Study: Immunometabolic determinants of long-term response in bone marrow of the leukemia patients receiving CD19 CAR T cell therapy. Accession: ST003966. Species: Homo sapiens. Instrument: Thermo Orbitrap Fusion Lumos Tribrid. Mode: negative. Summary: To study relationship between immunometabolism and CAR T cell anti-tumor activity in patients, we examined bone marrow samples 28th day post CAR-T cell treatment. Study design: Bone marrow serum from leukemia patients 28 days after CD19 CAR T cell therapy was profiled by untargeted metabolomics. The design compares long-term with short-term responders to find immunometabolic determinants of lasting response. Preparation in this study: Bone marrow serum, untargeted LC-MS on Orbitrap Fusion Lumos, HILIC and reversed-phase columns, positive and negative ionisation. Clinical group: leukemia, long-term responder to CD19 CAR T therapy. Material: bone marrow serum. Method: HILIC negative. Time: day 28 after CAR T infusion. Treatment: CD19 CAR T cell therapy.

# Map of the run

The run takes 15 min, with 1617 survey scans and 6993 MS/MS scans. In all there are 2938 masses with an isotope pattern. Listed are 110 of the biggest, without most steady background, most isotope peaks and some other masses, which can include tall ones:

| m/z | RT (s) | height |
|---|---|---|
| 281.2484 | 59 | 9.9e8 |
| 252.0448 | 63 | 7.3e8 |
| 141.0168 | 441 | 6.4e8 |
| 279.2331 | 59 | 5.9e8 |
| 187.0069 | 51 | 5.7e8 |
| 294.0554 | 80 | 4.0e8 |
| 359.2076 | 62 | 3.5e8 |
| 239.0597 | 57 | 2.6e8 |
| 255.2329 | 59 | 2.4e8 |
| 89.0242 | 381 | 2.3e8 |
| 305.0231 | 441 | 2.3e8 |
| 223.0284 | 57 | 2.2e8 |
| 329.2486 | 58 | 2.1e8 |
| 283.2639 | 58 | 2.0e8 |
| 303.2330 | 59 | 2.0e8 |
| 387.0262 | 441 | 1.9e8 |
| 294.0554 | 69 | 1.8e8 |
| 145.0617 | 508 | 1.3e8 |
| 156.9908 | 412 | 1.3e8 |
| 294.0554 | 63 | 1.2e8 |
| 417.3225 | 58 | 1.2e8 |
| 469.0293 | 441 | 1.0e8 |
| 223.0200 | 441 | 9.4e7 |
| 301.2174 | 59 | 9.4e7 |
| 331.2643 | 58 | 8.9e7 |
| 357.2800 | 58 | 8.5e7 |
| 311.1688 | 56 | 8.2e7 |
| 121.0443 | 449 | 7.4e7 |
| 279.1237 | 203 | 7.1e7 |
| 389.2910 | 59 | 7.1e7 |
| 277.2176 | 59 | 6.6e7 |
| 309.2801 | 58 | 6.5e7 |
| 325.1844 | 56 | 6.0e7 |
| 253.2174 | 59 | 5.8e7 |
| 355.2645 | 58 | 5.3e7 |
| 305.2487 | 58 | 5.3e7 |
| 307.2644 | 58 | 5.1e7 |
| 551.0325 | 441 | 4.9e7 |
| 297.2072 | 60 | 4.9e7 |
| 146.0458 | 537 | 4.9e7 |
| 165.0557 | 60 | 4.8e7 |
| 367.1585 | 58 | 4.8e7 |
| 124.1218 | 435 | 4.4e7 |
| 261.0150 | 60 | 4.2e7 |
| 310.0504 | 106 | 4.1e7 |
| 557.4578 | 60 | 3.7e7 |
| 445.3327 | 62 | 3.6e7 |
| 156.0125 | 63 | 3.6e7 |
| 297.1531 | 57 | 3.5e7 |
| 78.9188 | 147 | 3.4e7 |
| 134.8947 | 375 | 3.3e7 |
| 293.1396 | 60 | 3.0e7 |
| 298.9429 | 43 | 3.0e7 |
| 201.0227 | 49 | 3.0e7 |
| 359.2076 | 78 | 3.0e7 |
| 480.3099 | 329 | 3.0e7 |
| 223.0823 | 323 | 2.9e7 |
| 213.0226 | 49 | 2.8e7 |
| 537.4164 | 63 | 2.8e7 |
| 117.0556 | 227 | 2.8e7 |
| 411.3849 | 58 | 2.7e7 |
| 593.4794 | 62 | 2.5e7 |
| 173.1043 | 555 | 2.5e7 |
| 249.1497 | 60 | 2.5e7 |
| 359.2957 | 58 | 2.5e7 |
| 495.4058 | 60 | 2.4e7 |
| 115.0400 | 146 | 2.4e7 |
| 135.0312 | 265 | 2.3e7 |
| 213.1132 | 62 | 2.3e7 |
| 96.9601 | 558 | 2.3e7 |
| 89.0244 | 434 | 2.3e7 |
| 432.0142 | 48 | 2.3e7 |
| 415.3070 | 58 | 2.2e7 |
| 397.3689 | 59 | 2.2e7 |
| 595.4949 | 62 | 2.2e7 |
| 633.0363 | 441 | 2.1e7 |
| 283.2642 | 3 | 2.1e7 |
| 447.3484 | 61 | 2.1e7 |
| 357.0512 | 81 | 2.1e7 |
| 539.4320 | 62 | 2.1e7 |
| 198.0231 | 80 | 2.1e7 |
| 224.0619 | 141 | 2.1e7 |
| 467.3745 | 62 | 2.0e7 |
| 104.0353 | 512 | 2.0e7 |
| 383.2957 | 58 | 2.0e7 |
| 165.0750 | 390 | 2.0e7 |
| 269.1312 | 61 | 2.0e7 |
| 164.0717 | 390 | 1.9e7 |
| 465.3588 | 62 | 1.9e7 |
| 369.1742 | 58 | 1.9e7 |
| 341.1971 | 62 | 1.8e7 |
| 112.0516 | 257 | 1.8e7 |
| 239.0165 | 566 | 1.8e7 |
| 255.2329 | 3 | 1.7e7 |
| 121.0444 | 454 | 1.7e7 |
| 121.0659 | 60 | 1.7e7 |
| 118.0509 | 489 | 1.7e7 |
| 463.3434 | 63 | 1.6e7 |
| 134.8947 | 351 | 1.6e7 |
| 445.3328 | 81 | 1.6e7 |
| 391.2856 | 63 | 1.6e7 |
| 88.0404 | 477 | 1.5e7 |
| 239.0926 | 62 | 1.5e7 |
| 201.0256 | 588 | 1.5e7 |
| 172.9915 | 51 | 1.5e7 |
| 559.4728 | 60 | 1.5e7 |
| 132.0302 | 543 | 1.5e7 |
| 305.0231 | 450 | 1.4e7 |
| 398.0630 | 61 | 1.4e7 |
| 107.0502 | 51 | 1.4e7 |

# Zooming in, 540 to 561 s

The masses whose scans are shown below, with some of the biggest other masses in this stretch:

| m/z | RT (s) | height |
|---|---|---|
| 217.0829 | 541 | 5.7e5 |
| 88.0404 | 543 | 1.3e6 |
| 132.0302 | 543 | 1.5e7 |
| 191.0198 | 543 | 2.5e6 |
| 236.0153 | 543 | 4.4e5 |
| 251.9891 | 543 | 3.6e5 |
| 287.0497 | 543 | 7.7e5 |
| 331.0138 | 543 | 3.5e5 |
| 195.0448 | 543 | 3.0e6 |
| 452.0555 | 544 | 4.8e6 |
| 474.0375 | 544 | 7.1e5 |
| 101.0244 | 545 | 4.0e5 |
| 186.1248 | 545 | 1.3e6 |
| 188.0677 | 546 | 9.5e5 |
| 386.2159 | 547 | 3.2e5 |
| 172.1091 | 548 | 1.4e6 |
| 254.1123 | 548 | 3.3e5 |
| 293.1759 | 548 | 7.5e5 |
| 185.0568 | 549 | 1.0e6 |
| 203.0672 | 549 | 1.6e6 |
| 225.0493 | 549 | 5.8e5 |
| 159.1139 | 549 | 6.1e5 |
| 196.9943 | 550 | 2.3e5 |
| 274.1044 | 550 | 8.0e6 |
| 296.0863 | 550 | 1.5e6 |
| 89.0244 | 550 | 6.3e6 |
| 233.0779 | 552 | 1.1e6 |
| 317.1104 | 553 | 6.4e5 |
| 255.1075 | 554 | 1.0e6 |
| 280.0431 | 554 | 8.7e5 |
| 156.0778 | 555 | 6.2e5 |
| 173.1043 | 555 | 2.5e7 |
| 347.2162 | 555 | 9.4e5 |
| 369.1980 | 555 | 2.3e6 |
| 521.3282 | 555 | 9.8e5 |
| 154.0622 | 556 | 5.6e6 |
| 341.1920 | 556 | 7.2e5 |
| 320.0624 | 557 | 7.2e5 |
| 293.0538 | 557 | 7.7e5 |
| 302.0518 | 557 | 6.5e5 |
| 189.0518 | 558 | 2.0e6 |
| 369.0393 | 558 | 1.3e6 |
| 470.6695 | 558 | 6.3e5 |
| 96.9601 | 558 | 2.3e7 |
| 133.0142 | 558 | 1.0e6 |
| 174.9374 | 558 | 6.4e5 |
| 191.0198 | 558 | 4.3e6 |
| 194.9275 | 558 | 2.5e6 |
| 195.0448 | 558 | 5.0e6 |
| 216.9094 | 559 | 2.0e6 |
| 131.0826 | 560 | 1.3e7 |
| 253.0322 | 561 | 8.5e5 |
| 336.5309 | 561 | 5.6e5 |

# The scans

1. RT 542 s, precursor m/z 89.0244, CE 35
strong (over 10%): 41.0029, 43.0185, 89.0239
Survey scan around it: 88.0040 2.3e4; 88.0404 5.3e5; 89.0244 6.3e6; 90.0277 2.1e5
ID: Composition C3H5O3-; not identified further.
Fragment ions: 89.0239: precursor; 43.0185: C2H3O- loss of CH2O2; 41.0029: C2HO- loss of CH4O2

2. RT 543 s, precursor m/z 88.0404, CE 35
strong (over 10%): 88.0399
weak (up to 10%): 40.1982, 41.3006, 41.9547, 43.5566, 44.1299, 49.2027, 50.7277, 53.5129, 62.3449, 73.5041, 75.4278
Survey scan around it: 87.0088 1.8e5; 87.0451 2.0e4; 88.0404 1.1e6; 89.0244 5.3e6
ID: Composition C3H6NO2-; not identified further. A better scan would help confirm this.

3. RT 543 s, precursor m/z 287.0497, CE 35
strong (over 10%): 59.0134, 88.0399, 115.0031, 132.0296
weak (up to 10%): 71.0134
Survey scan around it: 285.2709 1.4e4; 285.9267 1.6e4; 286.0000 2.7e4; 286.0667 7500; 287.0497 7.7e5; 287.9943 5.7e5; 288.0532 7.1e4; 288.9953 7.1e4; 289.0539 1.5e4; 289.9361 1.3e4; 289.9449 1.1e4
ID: By mass alone: 115.0031 C4H3O4-, 88.0399 C3H6NO2-, 71.0134 C3H3O2-, 59.0134 C2H3O2-. Formula: undetermined. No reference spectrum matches.

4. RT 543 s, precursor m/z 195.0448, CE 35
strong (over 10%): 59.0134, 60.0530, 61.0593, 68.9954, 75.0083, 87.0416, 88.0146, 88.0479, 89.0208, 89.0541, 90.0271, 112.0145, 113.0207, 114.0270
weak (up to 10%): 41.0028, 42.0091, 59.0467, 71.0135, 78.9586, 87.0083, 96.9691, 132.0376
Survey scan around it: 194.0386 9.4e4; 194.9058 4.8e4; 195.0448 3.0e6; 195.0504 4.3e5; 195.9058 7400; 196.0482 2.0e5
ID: By mass alone: 87.0083 C3H3O3-, 75.0083 C2H3O3-, 71.0135 C3H3O2-, 59.0134 C2H3O2-, 41.0028 C2HO-. Formula: undetermined. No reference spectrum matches.

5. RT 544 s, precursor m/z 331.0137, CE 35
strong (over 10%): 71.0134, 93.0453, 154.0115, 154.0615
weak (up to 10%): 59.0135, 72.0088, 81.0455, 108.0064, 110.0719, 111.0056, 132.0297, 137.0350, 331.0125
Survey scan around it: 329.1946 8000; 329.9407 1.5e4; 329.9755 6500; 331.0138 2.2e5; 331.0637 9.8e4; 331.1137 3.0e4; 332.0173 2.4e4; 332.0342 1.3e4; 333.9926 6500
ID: By mass alone: 93.0453 C5H5N2-, 72.0088 C2H2NO2-, 71.0134 C3H3O2-. Formula: undetermined. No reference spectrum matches.

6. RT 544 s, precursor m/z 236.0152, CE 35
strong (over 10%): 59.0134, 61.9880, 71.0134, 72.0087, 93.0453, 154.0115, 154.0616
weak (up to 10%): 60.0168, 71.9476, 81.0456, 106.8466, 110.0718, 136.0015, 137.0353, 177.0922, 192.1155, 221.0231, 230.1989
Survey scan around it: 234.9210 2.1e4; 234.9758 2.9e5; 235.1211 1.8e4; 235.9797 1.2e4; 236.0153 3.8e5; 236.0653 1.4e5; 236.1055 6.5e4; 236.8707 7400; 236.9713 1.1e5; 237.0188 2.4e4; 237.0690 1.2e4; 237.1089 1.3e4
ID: Probably not a sample metabolite as such: salt cluster ion, C6H8NO6Na2-.

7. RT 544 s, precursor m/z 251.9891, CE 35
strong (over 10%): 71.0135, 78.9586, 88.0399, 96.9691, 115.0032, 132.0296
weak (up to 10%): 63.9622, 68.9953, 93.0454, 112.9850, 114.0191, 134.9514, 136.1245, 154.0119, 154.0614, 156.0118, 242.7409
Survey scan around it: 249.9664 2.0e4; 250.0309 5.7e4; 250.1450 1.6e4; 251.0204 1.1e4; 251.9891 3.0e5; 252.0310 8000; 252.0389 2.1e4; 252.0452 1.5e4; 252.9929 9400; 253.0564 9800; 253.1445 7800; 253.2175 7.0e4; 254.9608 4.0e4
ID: By mass alone: 115.0032 C4H3O4-, 114.0191 C4H4NO3-, 88.0399 C3H6NO2-. Formula: undetermined. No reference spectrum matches.

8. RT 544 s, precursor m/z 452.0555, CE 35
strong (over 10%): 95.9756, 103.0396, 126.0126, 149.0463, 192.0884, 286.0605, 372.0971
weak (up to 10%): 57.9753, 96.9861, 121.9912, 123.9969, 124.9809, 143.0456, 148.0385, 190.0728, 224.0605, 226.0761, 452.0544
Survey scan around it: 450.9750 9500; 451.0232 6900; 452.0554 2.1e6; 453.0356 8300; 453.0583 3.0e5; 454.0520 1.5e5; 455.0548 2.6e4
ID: Tentatively SQ 26, CC(NS(=O)(=O)O)C(NC(=O)C(=NOC(C)(C)C(=O)O)c1csc(N)n1)C(=O)O or a related isomer (C13H19N5O9S2, [M-H]-). Class: Carboxylic acids and derivatives.
Possible structures for C13H19N5O9S2 [M-H]- (probability): SQ 26, CC(NS(=O)(=O)O)C(NC(=O)C(=NOC(C)(C)C(=O)O)c1csc(N)n1)C(=O)O 0.29; something else 0.71
Fragment ions: 452.0544: precursor; 372.0971: C13H18N5O6S- loss of SO3; 286.0605: C9H12N5O4S- loss of C4H6O5S; 226.0761: C8H12N5OS-; 224.0605: C8H10N5OS-; 143.0456: C5H7N2O3-; 126.0126: C4H4N3S-; 121.9912: C2H4NO3S-; 103.0396: C4H7O3-; 96.9861: C3HN2S-; 57.9753: CNS-

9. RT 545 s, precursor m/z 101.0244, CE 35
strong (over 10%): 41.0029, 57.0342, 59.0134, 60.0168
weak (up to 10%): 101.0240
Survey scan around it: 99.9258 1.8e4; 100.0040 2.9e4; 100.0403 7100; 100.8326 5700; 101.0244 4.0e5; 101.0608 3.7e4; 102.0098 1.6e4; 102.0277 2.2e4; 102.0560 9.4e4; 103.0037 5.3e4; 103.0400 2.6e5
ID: Composition C4H5O3-; not identified further.
Fragment ions: 101.0240: precursor; 59.0134: C2H3O2- loss of C2H2O; 57.0342: C3H5O- loss of CO2; 41.0029: C2HO- loss of C2H4O2

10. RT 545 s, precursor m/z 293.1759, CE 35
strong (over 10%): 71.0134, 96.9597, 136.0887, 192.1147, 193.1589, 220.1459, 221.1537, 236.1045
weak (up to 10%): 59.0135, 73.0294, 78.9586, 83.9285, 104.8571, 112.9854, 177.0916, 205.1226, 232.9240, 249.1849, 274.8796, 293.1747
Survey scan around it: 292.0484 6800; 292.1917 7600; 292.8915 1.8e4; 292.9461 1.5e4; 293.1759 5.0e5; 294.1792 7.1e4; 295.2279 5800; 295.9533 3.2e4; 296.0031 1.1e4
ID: Composition C17H25O4-; not identified further. Class: Prenol lipids.
Fragment ions: 293.1747: precursor; 249.1849: C16H25O2- loss of CO2; 236.1045: C13H16O4-•; 221.1537: C14H21O2- loss of C3H4O2; 220.1459: C14H20O2-•; 205.1226: C13H17O2- loss of C4H8O2; 193.1589: C13H21O- loss of C4H4O3; 192.1147: C12H16O2-•; 177.0916: C11H13O2- loss of C6H12O2; 136.0887: C9H12O-•; 73.0294: C3H5O2-; 71.0134: C3H3O2-; 59.0135: C2H3O2-

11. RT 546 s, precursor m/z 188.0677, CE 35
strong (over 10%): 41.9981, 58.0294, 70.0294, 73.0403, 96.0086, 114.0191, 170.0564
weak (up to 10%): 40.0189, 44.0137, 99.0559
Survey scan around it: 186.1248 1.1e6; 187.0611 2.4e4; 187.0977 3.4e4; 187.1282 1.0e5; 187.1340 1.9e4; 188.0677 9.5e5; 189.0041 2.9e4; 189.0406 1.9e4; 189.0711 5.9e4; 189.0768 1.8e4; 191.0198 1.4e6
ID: [M-H]- of C6H11N3O4; probably Glycyl-asparagine, NCC(=O)NC(CC(N)=O)C(=O)O or a near isomer. Class: Carboxylic acids and derivatives.
Fragment ions: 170.0564: C6H8N3O3- loss of H2O; 114.0191: C4H4NO3- loss of C2H6N2O; 96.0086: C4H2NO2- loss of C2H8N2O2; 73.0403: C2H5N2O- loss of C4H5NO3; 70.0294: C3H4NO- loss of C3H6N2O3; 58.0294: C2H4NO- loss of C4H6N2O3; 44.0137: CH2NO- loss of C5H8N2O3; 41.9981: CNO- loss of C5H10N2O3

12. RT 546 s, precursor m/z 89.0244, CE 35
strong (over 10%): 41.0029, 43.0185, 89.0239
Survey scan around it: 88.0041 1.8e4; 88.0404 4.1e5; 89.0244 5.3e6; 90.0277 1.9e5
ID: Composition C3H5O3-; not identified further.
Fragment ions: 89.0239: precursor; 43.0185: C2H3O- loss of CH2O2; 41.0029: C2HO- loss of CH4O2

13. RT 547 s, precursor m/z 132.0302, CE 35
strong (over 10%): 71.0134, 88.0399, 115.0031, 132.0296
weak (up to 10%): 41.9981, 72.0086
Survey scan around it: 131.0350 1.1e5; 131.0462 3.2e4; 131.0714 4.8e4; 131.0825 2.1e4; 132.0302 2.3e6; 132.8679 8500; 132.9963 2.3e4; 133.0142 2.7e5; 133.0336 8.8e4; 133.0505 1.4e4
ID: Composition C4H6NO4-; not identified further. Class: Carboxylic acids and derivatives.
Fragment ions: 132.0296: precursor; 115.0031: C4H3O4- loss of NH3; 88.0399: C3H6NO2- loss of CO2; 72.0086: C2H2NO2- loss of C2H4O2; 71.0134: C3H3O2- loss of CH3NO2

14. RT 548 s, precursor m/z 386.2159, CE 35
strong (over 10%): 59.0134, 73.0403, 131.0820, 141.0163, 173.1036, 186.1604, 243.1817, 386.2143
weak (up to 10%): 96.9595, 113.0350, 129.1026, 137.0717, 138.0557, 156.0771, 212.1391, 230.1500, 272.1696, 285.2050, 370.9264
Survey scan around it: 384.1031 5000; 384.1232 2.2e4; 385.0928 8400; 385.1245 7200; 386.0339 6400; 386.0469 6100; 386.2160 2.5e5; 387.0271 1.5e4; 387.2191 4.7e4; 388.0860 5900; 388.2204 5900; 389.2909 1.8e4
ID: Best ion formula, uncertain: C15H28N7O5-.
Fragment ions: 386.2143: precursor; 243.1817: C11H23N4O2- loss of C4H5N3O3; 230.1500: C10H20N3O3- loss of C5H8N4O2; 186.1604: C9H20N3O-; 173.1036: C6H13N4O2-; 156.0771: C6H10N3O2-; 138.0557: C7H8NO2-; 137.0717: C7H9N2O-; 131.0820: C5H11N2O2-; 113.0350: C4H5N2O2-; 73.0403: C2H5N2O-; 59.0134: C2H3O2-

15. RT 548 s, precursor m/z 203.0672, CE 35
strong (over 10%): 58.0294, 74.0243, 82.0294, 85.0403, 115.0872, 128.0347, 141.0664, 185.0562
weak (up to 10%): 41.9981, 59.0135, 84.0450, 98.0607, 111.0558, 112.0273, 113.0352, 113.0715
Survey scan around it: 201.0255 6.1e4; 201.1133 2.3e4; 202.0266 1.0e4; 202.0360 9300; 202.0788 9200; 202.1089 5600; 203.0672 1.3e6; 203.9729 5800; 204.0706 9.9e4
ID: Tentatively NC(CCC(=O)O)C(=O)NCC(=O)O or a related isomer (C7H12N2O5, [M-H]-). Class: Carboxylic acids and derivatives.
Fragment ions: 185.0562: C7H9N2O4- loss of H2O; 141.0664: C6H9N2O2- loss of CH2O3; 128.0347: C5H6NO3- loss of C2H5NO2; 115.0872: C5H11N2O- loss of C2O4; 113.0715: C5H9N2O- loss of C2H2O4; 113.0352: C4H5N2O2- loss of C3H6O3; 111.0558: C5H7N2O- loss of C2H4O4; 98.0607: C5H8NO- loss of C2H3NO4; 85.0403: C3H5N2O- loss of C4H6O4; 84.0450: C4H6NO- loss of C3H5NO4; 82.0294: C4H4NO- loss of C3H7NO4; 74.0243: C2H4NO2- loss of C5H7NO3; 59.0135: C2H3O2- loss of C5H8N2O3; 58.0294: C2H4NO- loss of C5H7NO4; 41.9981: CNO- loss of C6H11NO4

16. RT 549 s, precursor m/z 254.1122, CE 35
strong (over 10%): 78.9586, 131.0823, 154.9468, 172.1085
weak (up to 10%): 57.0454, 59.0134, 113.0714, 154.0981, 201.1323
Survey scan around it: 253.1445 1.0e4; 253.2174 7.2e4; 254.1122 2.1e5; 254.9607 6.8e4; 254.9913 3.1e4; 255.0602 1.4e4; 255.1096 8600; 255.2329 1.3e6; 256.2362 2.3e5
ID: C9H17N3NaO4-; most likely C8H17N3O2 as [M-H+HCOONa]-. No structure assigned. This ion alone may not settle the call.
Fragment ions: 172.1085: C7H14N3O2- loss of C2H3NaO2; 154.0981: C7H12N3O- loss of C2H5NaO3; 131.0823: C5H11N2O2- loss of C4H6NNaO2; 113.0714: C5H9N2O- loss of C4H8NNaO3; 59.0134: C2H3O2- loss of C7H14N3NaO2; 57.0454: C2H5N2- loss of C7H12NNaO4

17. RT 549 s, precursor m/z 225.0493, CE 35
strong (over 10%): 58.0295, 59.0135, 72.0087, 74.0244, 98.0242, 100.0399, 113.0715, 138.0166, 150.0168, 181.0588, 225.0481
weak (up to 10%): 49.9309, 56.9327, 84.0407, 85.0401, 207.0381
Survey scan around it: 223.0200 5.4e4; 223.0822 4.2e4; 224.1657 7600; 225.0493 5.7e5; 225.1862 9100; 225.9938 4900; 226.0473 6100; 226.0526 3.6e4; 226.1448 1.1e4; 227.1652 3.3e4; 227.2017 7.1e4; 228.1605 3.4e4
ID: Elutes with scan 15, and together they fit one molecule, C7H12N2O5, as [M-H]- there and [M+Na-2H]- here. Tentatively NC(CCC(=O)O)C(=O)NCC(=O)O or a related isomer (C7H12N2O5, [M+Na-2H]-). Class: Carboxylic acids and derivatives. This ion alone may not settle the call.
Fragment ions: 225.0481: precursor; 207.0381: C7H8N2NaO4- loss of H2O; 181.0588: C6H10N2NaO3- loss of CO2; 150.0168: C5H5NNaO3- loss of C2H5NO2; 138.0166: C4H5NNaO3- loss of C3H5NO2; 113.0715: C5H9N2O- loss of C2HNaO4; 100.0399: C4H6NO2- loss of C3H4NNaO3; 98.0242: C4H4NO2- loss of C3H6NNaO3; 85.0401: C3H5N2O- loss of C4H5NaO4; 74.0244: C2H4NO2- loss of C5H6NNaO3; 72.0087: C2H2NO2- loss of C5H8NNaO3; 59.0135: C2H3O2- loss of C5H7N2NaO3; 58.0295: C2H4NO- loss of C5H6NNaO4

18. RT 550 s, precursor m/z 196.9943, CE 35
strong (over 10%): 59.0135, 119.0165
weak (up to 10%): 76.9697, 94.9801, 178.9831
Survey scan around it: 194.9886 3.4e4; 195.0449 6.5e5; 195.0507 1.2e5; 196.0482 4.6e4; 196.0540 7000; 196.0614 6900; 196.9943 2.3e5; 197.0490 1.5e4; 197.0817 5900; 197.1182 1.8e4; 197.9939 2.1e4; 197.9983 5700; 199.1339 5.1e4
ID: Formula candidates: C5H9O4S2- 0.78. The first would be C5H10O4S2 as [M-H]-. Assuming C5H9O4S2-: assigned product ions: 178.9831 C5H7O3S2-, 119.0165 C4H7O2S-, 94.9801 CH3O3S-, 76.9697 CHO2S-, 59.0135 C2H3O2-. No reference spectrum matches.

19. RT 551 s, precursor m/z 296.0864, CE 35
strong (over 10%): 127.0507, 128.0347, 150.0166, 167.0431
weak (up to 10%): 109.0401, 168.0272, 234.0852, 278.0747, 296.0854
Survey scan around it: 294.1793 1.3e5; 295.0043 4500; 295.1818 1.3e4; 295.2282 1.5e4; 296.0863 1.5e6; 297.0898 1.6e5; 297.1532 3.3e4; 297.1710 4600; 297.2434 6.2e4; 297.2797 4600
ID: Tentatively gamma-Glutamylglutamine, NC(=O)CCC(NC(=O)CCC(N)C(=O)O)C(=O)O or a related isomer (C10H17N3O6, [M+Na-2H]-). Class: Carboxylic acids and derivatives. This ion alone may not settle the call.
Fragment ions: 296.0854: precursor; 278.0747: C10H13N3NaO5- loss of H2O; 234.0852: C9H13N3NaO3- loss of CH2O3; 168.0272: C5H7NNaO4- loss of C5H8N2O2; 167.0431: C5H8N2NaO3- loss of C5H7NO3; 150.0166: C5H5NNaO3- loss of C5H10N2O3; 128.0347: C5H6NO3- loss of C5H9N2NaO3; 127.0507: C5H7N2O2- loss of C5H8NNaO4; 109.0401: C5H5N2O- loss of C5H10NNaO5

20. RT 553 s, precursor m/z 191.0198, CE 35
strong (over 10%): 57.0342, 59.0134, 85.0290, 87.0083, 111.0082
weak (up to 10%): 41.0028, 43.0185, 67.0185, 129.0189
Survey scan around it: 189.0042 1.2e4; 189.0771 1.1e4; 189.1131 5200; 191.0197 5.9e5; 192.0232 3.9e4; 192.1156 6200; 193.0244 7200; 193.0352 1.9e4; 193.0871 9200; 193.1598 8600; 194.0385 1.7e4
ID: Citric acid, C6H8O7, [M-H]-, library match (level 2). SMILES C(C(=O)O)C(O)(CC(=O)O)C(=O)O. Belongs to Organic acids and derivatives > Carboxylic acids and derivatives.
Fragment ions: 129.0189: C5H5O4- loss of CH2O3; 111.0082: C5H3O3- loss of CH4O4; 87.0083: C3H3O3- loss of C3H4O4; 85.0290: C4H5O2- loss of C2H2O5; 67.0185: C4H3O- loss of C2H4O6; 59.0134: C2H3O2- acetate or sugar cross-ring ion; 57.0342: C3H5O- loss of C3H2O6; 43.0185: C2H3O- loss of C4H4O6; 41.0028: C2HO- loss of C4H6O6

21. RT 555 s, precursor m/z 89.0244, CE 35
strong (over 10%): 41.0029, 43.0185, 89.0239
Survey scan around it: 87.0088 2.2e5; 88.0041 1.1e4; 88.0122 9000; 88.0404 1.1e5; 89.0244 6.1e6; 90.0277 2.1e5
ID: Composition C3H5O3-; not identified further.
Fragment ions: 89.0239: precursor; 43.0185: C2H3O- loss of CH2O2; 41.0029: C2HO- loss of CH4O2

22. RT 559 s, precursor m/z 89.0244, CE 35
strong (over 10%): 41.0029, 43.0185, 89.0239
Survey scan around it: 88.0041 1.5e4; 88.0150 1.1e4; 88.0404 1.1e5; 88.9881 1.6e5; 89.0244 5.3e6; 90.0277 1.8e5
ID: Composition C3H5O3-; not identified further.
Fragment ions: 89.0239: precursor; 43.0185: C2H3O- loss of CH2O2; 41.0029: C2HO- loss of CH4O2

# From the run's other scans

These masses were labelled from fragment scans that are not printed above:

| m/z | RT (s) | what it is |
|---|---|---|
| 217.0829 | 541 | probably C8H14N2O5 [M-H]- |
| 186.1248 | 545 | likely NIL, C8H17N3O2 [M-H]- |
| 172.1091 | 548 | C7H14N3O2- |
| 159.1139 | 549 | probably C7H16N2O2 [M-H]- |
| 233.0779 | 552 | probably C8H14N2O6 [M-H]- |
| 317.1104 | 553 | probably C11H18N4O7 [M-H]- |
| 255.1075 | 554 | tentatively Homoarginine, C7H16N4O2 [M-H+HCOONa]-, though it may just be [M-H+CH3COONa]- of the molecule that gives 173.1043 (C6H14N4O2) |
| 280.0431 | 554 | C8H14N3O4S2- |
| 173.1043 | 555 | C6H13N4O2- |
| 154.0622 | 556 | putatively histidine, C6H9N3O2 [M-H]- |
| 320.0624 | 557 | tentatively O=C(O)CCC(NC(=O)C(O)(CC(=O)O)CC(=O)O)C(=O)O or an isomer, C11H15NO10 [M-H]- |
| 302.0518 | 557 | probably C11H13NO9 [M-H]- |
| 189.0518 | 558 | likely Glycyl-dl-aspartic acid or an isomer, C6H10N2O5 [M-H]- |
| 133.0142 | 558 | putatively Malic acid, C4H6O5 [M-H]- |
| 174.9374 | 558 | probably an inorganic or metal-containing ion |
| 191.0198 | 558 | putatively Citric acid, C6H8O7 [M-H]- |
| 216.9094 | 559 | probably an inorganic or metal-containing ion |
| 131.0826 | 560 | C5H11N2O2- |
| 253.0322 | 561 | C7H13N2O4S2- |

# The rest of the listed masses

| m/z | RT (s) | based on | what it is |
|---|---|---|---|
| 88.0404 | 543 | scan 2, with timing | C3H6NO2-, probably an in-source fragment of the molecule that gives 132.0302 (C4H6NO4-) |
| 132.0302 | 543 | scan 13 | C4H6NO4- |
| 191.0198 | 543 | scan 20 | putatively Citric acid, C6H8O7 [M-H]- |
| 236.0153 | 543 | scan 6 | probably a salt cluster ion |
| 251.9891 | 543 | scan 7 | unassigned |
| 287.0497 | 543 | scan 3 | unassigned |
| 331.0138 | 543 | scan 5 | unassigned |
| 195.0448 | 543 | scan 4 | unassigned |
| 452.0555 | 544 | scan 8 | tentatively SQ 26 or an isomer, C13H19N5O9S2 [M-H]- |
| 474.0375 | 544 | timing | probably [M+Na-2H]- of the molecule that gives 452.0555 (tentatively SQ 26 or an isomer) |
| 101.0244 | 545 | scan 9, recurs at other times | C4H5O3- (perhaps background, or a peak's tail) |
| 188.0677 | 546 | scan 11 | likely Glycyl-asparagine or an isomer, C6H11N3O4 [M-H]- |
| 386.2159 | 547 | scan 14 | tentatively C15H28N7O5- |
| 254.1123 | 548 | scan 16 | probably C8H17N3O2 [M-H+HCOONa]- |
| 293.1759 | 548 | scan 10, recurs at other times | C17H25O4- (perhaps background, or a peak's tail) |
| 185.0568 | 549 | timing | probably [M-H-H2O]- of the molecule that gives 203.0672 (tentatively NC(CCC(=O)O)C(=O)NCC(=O)O or an isomer) |
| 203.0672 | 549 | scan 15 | tentatively NC(CCC(=O)O)C(=O)NCC(=O)O or an isomer, C7H12N2O5 [M-H]- |
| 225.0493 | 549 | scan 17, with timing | probably [M+Na-2H]- of the molecule that gives 203.0672 (tentatively NC(CCC(=O)O)C(=O)NCC(=O)O or an isomer) |
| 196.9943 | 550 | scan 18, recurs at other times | unassigned (perhaps background, or a peak's tail) |
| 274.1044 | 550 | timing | probably [M-H]- of the molecule that gives 296.0863 (tentatively gamma-Glutamylglutamine or an isomer) |
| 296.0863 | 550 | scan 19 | tentatively gamma-Glutamylglutamine or an isomer, C10H17N3O6 [M+Na-2H]- |
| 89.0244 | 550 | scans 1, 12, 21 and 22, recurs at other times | C3H5O3- (perhaps background, or a peak's tail) |
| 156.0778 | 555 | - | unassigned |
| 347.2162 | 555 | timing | probably [2M-H]- of the molecule that gives 173.1043 (C6H14N4O2) |
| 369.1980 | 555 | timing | probably [2M+Na-2H]- of the molecule that gives 173.1043 (C6H14N4O2) |
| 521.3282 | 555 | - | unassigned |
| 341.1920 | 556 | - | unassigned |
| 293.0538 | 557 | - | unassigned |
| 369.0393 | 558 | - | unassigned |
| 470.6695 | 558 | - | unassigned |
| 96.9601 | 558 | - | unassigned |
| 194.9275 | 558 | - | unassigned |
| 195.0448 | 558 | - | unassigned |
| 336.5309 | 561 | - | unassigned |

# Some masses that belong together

- At 544 s, 2 masses probably come from one molecule, tentatively SQ 26 or an isomer (C13H19N5O9S2): 452.0555 [M-H]- and 474.0375 [M+Na-2H]-.
- At 549 s, 3 masses probably come from one molecule, tentatively NC(CCC(=O)O)C(=O)NCC(=O)O or an isomer (C7H12N2O5): 203.0672 [M-H]-, 225.0493 [M+Na-2H]- and 185.0568 [M-H-H2O]-.
- At 550 s, 2 masses probably come from one molecule, tentatively gamma-Glutamylglutamine or an isomer (C10H17N3O6): 296.0863 [M+Na-2H]- and 274.1044 [M-H]-.
- At 555 s, 3 masses probably come from one molecule, C6H14N4O2: 173.1043 [M-H]-, 347.2162 [2M-H]- and 369.1980 [2M+Na-2H]-.